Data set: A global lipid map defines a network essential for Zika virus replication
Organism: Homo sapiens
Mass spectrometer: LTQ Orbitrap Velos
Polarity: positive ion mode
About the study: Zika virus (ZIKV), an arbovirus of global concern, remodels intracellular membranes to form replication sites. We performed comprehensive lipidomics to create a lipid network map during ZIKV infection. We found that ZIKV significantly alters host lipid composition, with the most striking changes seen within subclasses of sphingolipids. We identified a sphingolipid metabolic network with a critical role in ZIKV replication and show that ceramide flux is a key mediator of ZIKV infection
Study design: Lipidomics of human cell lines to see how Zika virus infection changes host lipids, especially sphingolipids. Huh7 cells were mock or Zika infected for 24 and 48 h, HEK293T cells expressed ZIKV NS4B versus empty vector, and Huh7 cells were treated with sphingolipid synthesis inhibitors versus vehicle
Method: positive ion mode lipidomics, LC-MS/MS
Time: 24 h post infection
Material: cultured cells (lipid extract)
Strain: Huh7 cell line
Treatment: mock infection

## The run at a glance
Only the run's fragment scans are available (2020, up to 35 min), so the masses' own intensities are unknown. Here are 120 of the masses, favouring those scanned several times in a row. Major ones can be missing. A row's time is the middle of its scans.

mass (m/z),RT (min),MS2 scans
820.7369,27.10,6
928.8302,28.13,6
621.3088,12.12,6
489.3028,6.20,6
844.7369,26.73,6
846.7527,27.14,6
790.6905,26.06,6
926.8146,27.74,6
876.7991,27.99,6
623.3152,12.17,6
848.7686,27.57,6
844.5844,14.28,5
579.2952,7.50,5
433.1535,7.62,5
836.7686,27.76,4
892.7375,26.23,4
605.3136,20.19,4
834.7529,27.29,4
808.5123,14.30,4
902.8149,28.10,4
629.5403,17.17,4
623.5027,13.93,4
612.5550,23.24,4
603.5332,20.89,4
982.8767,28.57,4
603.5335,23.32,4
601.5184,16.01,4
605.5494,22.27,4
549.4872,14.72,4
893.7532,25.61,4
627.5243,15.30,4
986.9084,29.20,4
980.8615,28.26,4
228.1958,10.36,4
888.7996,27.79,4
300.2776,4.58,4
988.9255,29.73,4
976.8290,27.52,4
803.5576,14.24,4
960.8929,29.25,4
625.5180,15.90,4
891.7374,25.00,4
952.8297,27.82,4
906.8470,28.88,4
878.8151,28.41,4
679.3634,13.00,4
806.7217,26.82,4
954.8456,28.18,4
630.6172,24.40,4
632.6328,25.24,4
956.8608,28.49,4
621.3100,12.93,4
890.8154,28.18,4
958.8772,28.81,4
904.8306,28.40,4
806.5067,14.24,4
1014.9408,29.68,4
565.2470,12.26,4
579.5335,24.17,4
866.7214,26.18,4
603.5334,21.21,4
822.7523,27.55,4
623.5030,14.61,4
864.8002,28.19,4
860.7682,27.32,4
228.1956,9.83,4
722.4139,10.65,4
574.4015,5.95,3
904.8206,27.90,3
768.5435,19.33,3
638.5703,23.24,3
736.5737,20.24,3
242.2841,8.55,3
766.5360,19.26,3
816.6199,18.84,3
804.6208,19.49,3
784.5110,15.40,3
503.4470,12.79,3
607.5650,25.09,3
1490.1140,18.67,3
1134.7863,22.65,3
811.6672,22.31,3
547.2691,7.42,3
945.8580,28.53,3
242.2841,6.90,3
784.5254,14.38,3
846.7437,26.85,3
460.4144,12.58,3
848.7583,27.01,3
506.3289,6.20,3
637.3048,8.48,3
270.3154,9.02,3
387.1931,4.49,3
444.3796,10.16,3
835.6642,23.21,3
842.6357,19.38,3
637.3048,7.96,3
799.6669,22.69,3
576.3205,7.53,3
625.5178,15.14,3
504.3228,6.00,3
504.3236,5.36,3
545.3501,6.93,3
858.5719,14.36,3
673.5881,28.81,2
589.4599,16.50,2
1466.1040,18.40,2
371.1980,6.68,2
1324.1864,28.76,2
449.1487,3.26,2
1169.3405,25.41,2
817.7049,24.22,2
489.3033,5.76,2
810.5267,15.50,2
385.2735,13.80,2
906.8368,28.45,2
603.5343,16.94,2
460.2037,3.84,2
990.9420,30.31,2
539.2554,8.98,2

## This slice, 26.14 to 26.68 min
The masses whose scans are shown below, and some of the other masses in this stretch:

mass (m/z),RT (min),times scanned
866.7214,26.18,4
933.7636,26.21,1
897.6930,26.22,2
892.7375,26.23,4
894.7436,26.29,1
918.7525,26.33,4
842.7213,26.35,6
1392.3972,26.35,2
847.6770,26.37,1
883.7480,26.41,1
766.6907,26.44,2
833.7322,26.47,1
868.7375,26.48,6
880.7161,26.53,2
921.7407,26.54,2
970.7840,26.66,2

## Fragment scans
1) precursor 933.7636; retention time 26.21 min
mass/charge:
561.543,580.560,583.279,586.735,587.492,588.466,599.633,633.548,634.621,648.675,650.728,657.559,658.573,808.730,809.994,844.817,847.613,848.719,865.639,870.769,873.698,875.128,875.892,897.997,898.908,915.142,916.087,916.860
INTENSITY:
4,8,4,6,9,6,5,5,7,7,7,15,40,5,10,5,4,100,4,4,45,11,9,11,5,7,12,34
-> Best ion formula, uncertain: C59H101N2O6+. This ion alone may not settle the call.

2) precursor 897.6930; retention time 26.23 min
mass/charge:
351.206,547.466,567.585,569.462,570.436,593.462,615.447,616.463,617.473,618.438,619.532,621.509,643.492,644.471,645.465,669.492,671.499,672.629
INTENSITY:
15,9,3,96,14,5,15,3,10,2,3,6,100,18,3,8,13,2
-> The ion is C57H94NaO6+. A better scan would help confirm this.

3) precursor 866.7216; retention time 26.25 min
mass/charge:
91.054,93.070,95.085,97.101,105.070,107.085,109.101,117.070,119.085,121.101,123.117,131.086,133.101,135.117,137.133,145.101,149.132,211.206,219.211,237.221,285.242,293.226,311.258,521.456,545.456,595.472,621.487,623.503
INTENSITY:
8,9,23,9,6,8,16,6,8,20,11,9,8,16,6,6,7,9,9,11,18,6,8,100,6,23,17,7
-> Lipid: TG 52:7 (C55H92O6, [M+NH4]+).

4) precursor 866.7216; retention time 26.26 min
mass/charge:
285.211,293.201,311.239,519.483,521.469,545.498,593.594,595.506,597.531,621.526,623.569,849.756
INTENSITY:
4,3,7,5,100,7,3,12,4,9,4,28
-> The ion is C55H96NO6+. A better scan would help confirm this.

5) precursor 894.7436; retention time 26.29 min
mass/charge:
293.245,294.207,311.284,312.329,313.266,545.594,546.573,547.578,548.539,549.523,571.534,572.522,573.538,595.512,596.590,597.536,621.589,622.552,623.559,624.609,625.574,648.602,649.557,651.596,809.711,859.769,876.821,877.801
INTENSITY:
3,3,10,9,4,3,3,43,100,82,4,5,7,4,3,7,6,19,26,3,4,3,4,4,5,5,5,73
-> Best ion formula, uncertain: C57H98NO6+. What was isolated is the M+2 isotope of that ion. Confidence 0.86.

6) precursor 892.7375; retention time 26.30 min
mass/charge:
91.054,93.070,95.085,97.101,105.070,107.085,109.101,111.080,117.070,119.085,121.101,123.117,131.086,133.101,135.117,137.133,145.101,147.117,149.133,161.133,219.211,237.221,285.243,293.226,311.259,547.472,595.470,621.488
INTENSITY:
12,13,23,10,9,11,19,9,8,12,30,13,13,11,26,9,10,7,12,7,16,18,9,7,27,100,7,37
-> [M+NH4]+ of TG 54:8, C57H94O6 (rule-based lipid annotation).

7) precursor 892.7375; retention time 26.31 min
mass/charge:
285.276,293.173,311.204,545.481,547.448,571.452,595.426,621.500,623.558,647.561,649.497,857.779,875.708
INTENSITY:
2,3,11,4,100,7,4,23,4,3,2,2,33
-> Best ion formula, uncertain: C57H98NO6+.

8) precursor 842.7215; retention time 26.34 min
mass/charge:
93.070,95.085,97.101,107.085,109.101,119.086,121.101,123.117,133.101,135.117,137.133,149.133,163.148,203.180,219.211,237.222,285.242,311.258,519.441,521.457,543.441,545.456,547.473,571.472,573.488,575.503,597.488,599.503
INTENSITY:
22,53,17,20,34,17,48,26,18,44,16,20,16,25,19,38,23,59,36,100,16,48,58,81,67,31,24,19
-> Peaks explained: 571.472 C37H63O4+, 521.457 C33H61O4+. [M+NH4]+ of TG 50:5, C53H92O6 (rule-based lipid annotation). Sum composition; the individual chains are not resolved.

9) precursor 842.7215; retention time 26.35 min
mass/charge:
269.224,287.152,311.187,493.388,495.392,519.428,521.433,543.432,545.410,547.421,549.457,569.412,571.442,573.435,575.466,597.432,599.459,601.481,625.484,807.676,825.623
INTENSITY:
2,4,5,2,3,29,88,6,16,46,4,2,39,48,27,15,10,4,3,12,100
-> Best ion formula, uncertain: C53H96NO6+. Much of the strong signal is not assigned to this ion.

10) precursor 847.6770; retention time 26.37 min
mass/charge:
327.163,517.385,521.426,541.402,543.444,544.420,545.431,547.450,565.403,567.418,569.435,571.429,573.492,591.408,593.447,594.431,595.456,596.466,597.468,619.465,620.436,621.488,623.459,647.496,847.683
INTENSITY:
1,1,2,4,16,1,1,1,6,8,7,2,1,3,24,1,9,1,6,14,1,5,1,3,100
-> Appears at about the same time as scan 8, and together they fit one molecule, C53H92O6, as [M+NH4]+ there and [M+Na]+ here. That would make the ion C53H92NaO6+.

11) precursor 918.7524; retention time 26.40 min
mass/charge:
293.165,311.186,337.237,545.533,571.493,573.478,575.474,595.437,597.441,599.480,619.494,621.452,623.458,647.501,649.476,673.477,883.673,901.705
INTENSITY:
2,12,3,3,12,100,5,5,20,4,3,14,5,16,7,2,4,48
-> The ion is C59H100NO6+.

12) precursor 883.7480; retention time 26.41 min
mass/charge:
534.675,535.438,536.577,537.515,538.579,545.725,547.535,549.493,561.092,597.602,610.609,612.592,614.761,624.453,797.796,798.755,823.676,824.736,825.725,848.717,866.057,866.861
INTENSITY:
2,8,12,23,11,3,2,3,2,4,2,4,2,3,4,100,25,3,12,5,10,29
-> Best ion formula, uncertain: C55H99N2O6+. This ion alone may not settle the call. Confidence 0.62.

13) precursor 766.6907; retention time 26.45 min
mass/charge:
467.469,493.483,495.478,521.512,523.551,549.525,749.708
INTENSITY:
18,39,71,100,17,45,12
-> The ion is C47H92NO6+. Confidence 0.98. Class: Glycerolipids. A better scan would help confirm this.

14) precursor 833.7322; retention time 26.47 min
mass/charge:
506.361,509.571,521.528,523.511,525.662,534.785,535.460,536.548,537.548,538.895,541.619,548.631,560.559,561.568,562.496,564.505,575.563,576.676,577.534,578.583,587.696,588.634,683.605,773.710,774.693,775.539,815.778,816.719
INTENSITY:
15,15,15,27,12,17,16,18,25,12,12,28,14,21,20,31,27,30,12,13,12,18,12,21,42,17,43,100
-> Losses from the precursor: C2H4O2 to 773.710. Best ion formula, uncertain: C51H97N2O6+. This ion alone may not settle the call.

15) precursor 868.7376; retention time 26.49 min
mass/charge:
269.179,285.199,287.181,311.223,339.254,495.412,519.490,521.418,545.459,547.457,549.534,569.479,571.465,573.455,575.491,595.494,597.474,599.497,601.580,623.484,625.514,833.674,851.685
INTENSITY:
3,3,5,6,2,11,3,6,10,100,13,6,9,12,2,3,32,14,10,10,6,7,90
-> The ion is C55H98NO6+.

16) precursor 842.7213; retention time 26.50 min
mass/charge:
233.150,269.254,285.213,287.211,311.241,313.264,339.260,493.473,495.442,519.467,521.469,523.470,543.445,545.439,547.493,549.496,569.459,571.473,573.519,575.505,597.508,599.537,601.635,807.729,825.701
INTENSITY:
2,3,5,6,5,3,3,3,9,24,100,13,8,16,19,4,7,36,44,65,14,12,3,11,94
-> Fragments: 599.537 C40H71O3+, 597.508 C36H69O6+, 575.505 C37H67O4+, 571.473 C37H63O4+, 547.493 C32H67O6+, 495.442 C31H59O4+. The ion is C53H96NO6+.

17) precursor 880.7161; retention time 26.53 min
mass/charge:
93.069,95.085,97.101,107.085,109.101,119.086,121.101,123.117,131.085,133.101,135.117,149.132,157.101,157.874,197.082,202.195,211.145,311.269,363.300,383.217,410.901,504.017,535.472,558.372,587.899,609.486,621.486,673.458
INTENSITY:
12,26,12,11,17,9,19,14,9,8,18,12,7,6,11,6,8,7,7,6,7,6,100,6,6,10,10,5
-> Small ions: 135.117 C10H15+, 123.117 C9H15+, 121.101 C9H13+, 109.101 C8H13+, 95.085 C7H11+. Formula: undetermined. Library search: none.

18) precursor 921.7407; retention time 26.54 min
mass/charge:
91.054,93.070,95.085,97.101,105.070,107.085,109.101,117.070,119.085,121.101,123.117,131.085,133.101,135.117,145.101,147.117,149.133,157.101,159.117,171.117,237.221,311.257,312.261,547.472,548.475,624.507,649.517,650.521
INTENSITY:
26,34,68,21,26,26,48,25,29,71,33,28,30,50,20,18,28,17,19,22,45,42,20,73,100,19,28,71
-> Small ions: 135.117 C10H15+, 121.101 C9H13+, 109.101 C8H13+, 95.085 C7H11+, 93.070 C7H9+. Formula: undetermined. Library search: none.

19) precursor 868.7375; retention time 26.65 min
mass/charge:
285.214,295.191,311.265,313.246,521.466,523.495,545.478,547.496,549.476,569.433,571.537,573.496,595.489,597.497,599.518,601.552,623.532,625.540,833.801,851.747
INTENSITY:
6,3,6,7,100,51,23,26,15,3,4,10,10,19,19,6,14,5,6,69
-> Assigned ions: 625.540 C38H73O6+, 545.478 C32H65O6+. Best ion formula, uncertain: C55H98NO6+.

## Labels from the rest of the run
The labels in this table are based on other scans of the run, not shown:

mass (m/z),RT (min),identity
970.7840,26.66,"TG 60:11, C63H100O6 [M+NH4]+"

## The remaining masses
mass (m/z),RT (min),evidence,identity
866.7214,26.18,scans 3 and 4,"TG 52:7, C55H92O6 [M+NH4]+"
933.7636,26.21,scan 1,tentatively C59H101N2O6+
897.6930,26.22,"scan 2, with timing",probably [M+Na]+ of the molecule that gives 892.7375 (TG 54:8)
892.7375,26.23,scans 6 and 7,"TG 54:8, C57H94O6 [M+NH4]+"
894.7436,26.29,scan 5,perhaps an isotope peak of C57H98NO6+
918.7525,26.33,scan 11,probably C59H100NO6+
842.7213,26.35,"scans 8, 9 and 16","TG 50:5, C53H92O6 [M+NH4]+"
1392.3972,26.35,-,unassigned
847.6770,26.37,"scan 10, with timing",probably [M+Na]+ of the molecule that gives 842.7213 (TG 50:5)
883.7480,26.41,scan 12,tentatively C55H99N2O6+
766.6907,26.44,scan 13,probably C47H92NO6+
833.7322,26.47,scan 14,tentatively C51H97N2O6+
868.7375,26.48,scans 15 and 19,probably C55H98NO6+
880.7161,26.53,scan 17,unassigned
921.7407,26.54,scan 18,unassigned

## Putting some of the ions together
- At 26.23 min, 2 masses probably come from one molecule, TG 54:8 (C57H94O6): 892.7375 [M+NH4]+ and 897.6930 [M+Na]+.
- At 26.35 min, 2 masses probably come from one molecule, TG 50:5 (C53H92O6): 842.7213 [M+NH4]+ and 847.6770 [M+Na]+.